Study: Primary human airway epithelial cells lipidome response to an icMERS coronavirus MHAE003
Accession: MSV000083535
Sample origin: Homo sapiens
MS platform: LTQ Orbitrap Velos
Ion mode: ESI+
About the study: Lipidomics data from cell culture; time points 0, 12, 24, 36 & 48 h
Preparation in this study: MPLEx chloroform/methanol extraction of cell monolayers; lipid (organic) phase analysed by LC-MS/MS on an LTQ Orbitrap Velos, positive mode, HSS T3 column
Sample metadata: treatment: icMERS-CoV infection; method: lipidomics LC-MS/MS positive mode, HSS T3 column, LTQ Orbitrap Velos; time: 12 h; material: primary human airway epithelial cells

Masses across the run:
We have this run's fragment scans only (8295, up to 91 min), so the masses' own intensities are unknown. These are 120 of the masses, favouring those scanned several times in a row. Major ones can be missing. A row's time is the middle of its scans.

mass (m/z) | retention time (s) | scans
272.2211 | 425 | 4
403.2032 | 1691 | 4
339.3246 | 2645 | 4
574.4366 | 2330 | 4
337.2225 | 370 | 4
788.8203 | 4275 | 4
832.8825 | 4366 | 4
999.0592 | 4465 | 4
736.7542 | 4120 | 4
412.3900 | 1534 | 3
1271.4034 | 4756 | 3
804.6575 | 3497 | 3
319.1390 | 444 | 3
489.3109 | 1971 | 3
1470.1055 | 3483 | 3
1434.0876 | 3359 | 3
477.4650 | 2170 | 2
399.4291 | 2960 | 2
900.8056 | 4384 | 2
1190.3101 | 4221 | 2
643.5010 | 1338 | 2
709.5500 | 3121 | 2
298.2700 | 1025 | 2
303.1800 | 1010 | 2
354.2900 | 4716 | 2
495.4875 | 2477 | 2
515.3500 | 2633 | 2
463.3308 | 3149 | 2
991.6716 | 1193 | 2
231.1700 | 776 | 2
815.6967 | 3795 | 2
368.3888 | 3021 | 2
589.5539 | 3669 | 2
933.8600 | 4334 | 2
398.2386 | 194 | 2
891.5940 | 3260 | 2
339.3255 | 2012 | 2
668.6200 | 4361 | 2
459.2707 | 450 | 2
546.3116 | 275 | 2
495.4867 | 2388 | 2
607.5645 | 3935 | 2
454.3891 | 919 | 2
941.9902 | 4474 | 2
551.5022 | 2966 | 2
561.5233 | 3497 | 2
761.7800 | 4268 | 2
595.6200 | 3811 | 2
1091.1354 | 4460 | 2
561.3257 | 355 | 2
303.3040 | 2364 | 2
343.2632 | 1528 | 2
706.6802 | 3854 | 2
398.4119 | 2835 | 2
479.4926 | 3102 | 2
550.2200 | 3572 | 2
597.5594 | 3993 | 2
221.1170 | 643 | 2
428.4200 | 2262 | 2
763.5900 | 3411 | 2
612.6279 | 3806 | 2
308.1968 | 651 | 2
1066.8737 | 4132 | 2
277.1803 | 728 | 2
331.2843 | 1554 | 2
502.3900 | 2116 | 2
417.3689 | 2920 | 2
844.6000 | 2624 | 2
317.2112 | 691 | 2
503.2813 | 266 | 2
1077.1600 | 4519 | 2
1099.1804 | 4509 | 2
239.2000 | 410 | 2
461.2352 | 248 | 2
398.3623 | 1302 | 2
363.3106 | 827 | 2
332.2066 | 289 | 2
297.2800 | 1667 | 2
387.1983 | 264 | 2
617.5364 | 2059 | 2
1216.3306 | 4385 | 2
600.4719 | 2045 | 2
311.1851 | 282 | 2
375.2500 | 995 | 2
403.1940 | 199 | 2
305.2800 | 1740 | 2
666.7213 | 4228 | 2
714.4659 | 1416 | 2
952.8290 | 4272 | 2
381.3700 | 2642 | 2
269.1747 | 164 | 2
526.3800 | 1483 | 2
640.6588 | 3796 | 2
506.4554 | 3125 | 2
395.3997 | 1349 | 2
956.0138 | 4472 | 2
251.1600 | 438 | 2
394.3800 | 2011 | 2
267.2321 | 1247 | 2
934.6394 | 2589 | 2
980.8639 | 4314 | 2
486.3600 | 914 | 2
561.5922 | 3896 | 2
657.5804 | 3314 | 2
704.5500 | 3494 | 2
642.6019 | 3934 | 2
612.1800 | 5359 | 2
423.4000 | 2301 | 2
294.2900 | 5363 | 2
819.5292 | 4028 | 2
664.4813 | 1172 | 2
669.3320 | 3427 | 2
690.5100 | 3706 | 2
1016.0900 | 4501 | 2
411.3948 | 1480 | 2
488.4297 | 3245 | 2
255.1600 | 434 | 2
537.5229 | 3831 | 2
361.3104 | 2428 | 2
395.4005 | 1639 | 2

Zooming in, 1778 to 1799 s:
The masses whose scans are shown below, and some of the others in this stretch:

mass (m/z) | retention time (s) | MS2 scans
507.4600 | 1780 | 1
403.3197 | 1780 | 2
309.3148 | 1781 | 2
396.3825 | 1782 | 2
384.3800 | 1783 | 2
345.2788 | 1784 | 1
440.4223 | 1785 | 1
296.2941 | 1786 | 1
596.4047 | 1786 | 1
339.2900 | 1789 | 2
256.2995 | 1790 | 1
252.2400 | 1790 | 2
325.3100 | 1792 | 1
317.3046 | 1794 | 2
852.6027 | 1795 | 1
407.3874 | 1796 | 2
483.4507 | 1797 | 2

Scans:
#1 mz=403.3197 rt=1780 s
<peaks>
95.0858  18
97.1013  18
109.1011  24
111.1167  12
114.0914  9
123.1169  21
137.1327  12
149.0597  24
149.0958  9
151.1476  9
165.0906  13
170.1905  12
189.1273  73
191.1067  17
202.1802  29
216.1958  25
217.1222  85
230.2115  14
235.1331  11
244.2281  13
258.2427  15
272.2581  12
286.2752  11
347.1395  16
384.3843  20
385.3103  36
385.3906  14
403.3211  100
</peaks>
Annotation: Tentative composition C26H43O3+. Estimated probability 0.81.
Peaks:
- 403.3211 = precursor
- 385.3103 = C26H41O2+
- 235.1331 = C14H19O3+
- 217.1222 = C14H17O2+
- 191.1067 = C12H15O2+
- 189.1273 = C13H17O+
- 165.0906 = C10H13O2+
- 151.1476 = C11H19+
- 149.0958 = C10H13O+
- 149.0597 = C9H9O2+
- 137.1327 = C10H17+
- 123.1169 = C9H15+
- 111.1167 = C8H15+
- 109.1011 = C8H13+
- 97.1013 = C7H13+
- 95.0858 = C7H11+

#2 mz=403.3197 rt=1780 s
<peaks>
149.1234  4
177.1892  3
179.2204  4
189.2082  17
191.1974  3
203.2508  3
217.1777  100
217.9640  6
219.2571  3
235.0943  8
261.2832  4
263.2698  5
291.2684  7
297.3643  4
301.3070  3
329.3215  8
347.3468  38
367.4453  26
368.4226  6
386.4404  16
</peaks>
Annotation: Tentative composition C26H43O3+. This scan alone may not settle the call.

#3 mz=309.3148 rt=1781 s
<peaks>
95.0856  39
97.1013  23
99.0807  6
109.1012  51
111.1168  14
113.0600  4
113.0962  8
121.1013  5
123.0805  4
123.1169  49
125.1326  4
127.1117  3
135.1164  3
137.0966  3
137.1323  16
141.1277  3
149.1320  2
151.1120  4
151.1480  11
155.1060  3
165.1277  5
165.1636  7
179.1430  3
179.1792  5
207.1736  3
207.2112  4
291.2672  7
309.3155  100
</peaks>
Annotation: The ion is C21H41O+. Estimated probability 1.00.
Peaks:
- 309.3155 = precursor
- 207.2112 = C15H27+
- 179.1792 = C13H23+
- 165.1636 = C12H21+
- 151.1480 = C11H19+
- 149.1320 = C11H17+
- 141.1277 = C9H17O+
- 137.1323 = C10H17+
- 135.1164 = C10H15+
- 127.1117 = C8H15O+
- 125.1326 = C9H17+
- 123.1169 = C9H15+
- 121.1013 = C9H13+
- 113.0962 = C7H13O+
- 111.1168 = C8H15+
- 109.1012 = C8H13+
- 99.0807 = C6H11O+
- 97.1013 = C7H13+
- 95.0856 = C7H11+

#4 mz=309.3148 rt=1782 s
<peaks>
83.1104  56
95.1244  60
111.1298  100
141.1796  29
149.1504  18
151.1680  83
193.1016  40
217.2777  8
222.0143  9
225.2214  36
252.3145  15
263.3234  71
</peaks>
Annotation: The ion is C21H41O+. This scan alone may not settle the call. Much of the strong signal is not assigned to this ion.

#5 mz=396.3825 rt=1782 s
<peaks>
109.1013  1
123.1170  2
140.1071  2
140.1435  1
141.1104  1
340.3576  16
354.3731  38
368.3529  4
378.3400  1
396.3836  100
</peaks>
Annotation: The ion is C25H50NO2+. Estimated probability 0.98.
Peaks:
- 396.3836 = precursor
- 368.3529 = C23H46NO2+
- 354.3731 = C23H48NO+
- 340.3576 = C22H46NO+
- 140.1071 = C8H14NO+
- 123.1170 = C9H15+

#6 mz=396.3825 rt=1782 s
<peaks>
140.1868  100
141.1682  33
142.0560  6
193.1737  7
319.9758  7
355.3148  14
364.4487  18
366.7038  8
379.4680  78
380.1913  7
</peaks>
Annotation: The ion is C25H50NO2+. This scan alone may not settle the call.

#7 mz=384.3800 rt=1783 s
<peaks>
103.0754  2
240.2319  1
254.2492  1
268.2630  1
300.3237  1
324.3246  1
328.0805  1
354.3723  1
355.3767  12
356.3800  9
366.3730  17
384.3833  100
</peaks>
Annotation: Tentative composition C24H50NO2+.

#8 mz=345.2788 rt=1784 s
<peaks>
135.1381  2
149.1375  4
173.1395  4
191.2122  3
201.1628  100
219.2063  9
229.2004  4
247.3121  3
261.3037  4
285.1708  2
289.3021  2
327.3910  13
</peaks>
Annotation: The ion is C23H37O2+. This scan alone may not settle the call. Estimated probability 0.94.
Peaks:
- 201.1628 = C15H21+

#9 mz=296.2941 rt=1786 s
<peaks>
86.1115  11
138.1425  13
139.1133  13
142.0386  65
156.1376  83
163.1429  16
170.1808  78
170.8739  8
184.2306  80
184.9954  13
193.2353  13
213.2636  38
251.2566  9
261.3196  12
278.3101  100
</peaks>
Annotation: The ion is C19H38NO+. This scan alone may not settle the call. Much of the strong signal is not assigned to this ion.

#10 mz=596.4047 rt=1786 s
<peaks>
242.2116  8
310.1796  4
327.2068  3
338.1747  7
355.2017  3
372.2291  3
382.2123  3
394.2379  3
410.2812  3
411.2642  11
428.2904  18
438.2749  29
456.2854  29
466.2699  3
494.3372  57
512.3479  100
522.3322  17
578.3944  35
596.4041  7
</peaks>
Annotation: Tentative formulas, best first: C33H59NO6P+, score 0.77; C35H54N3O5+, score 0.20. The first would be C33H58NO6P as [M+H]+. Under C33H59NO6P+: fragment formulas: 578.3944 C33H57NO5P+, 522.3322 C29H49NO5P+, 512.3479 C28H51NO5P+, 494.3372 C28H49NO4P+, 456.2854 C24H43NO5P+, 438.2749 C24H41NO4P+, 428.2904 C23H43NO4P+, 411.2642 C23H40O4P+, 338.1747 C14H29NO6P+, 242.2116 C14H28NO2+. Losses from the precursor: H2O to 578.3944.

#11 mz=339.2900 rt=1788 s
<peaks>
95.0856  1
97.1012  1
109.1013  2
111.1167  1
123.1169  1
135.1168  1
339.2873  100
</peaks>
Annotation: The ion is C21H39O3+. Estimated probability 0.99.
Peaks:
- 339.2873 = precursor
- 135.1168 = C10H15+
- 123.1169 = C9H15+
- 111.1167 = C8H15+
- 109.1013 = C8H13+
- 97.1012 = C7H13+
- 95.0856 = C7H11+

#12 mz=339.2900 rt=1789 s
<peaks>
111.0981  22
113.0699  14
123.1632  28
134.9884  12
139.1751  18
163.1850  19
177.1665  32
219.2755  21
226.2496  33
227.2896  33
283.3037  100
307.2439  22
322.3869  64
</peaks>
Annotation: The ion is C21H39O3+. This scan alone may not settle the call.

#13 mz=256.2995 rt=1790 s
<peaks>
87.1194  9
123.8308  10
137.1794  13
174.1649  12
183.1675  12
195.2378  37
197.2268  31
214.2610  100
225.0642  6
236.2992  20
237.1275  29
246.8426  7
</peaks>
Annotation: Tentative composition C17H38N+. Much of the strong signal is not assigned to this ion.

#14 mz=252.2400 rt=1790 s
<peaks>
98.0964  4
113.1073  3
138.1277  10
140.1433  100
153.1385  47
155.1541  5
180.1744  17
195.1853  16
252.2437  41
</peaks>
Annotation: Likely formula C15H29N3 ([M+H]+, ion C15H30N3+). Estimated probability 0.76.
Peaks:
- 252.2437 = precursor
- 195.1853 = C12H23N2+
- 180.1744 = C12H22N+
- 155.1541 = C9H19N2+
- 153.1385 = C9H17N2+
- 140.1433 = C9H18N+
- 138.1277 = C9H16N+
- 98.0964 = C6H12N+

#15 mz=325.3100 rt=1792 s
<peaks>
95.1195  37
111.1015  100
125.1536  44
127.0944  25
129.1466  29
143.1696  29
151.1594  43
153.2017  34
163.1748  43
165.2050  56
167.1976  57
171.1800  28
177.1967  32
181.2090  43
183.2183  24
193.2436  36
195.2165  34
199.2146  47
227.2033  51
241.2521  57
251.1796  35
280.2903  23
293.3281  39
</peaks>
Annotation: The ion is C21H41O2+. This scan alone may not settle the call. Much of the strong signal is not assigned to this ion.

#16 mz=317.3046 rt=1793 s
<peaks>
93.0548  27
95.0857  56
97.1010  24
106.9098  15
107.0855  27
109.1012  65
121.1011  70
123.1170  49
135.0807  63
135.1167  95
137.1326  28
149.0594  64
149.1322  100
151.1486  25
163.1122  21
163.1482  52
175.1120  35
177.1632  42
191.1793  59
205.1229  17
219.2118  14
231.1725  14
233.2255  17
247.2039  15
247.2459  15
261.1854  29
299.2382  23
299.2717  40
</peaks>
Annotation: Tentatively the lipid MG O-16:0 (C19H40O3, [M+H]+). Estimated probability 0.62.
Peaks:
- 233.2255 = C17H29+
- 219.2118 = C16H27+
- 163.1482 = C12H19+
- 151.1486 = C11H19+
- 149.1322 = C11H17+
- 137.1326 = C10H17+
- 135.1167 = C10H15+
- 123.1170 = C9H15+
- 121.1011 = C9H13+
- 109.1012 = C8H13+
- 107.0855 = C8H11+
- 97.1010 = C7H13+
- 95.0857 = C7H11+
- 93.0548 = C3H9O3+

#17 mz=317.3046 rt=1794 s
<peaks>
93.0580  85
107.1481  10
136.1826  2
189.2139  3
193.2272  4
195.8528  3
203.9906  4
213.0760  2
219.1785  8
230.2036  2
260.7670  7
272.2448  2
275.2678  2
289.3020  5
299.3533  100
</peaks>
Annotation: Tentative composition C19H41O3+. This scan alone may not settle the call. Much of the strong signal is not assigned to this ion.

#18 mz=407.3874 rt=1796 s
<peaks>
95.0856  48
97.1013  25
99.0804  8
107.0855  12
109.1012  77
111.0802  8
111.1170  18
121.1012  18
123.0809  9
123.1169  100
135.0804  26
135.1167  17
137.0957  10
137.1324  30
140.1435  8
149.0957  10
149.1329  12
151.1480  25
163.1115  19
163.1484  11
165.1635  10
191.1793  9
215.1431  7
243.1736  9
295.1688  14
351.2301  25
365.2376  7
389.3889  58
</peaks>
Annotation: Probably FA 27:2, C27H50O2, as [M+H]+. Estimated probability 0.70.
Peaks:
- 191.1793 = C14H23+
- 165.1635 = C12H21+
- 163.1484 = C12H19+
- 163.1115 = C11H15O+
- 151.1480 = C11H19+
- 149.1329 = C11H17+
- 149.0957 = C10H13O+
- 137.1324 = C10H17+
- 137.0957 = C9H13O+
- 135.1167 = C10H15+
- 135.0804 = C9H11O+
- 123.1169 = C9H15+
- 123.0809 = C8H11O+
- 121.1012 = C9H13+
- 111.1170 = C8H15+
- 111.0802 = C7H11O+
- 109.1012 = C8H13+
- 107.0855 = C8H11+
- 99.0804 = C6H11O+
- 97.1013 = C7H13+
- 95.0856 = C7H11+

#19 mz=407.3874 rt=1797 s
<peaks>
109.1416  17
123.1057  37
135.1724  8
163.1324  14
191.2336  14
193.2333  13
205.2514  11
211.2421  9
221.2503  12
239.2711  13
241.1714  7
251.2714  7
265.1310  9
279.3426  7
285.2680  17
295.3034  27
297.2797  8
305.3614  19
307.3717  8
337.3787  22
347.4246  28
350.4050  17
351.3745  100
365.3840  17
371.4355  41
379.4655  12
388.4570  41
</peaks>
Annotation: Tentative composition C27H51O2+. This scan alone may not settle the call.

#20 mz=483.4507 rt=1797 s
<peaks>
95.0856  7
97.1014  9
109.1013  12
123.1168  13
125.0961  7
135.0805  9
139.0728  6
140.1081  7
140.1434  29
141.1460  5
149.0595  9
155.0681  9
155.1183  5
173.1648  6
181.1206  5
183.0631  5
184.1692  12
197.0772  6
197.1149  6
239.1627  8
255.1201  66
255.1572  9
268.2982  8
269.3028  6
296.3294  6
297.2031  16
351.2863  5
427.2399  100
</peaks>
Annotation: By mass alone: 155.1183 C8H15N2O+, 140.1434 C9H18N+, 140.1081 C8H14NO+, 123.1168 C9H15+, 109.1013 C8H13+, 97.1014 C7H13+, 95.0856 C7H11+.

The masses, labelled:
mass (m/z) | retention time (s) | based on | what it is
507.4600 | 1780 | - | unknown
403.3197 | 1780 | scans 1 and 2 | tentatively C26H43O3+
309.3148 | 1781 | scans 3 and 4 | C21H41O+
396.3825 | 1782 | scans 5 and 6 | C25H50NO2+
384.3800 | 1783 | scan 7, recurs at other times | tentatively C24H50NO2+ (perhaps background, or a peak's tail)
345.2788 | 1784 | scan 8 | probably C23H37O2+
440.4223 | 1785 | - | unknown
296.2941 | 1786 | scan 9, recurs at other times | probably C19H38NO+ (the spectrum may be mixed) (perhaps background, or a peak's tail)
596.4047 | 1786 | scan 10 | unknown
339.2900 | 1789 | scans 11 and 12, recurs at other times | C21H39O3+ (perhaps background, or a peak's tail)
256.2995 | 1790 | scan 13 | tentatively C17H38N+ (the spectrum may be mixed)
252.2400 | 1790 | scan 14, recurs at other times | probably C15H29N3 [M+H]+ (perhaps background, or a peak's tail)
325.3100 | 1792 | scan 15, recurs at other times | probably C21H41O2+ (the spectrum may be mixed) (perhaps background, or a peak's tail)
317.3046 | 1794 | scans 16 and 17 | tentatively MG O-16:0, C19H40O3 [M+H]+
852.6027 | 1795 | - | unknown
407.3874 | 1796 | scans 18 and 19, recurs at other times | likely FA 27:2, C27H50O2 [M+H]+ (perhaps background, or a peak's tail)
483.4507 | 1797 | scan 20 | unknown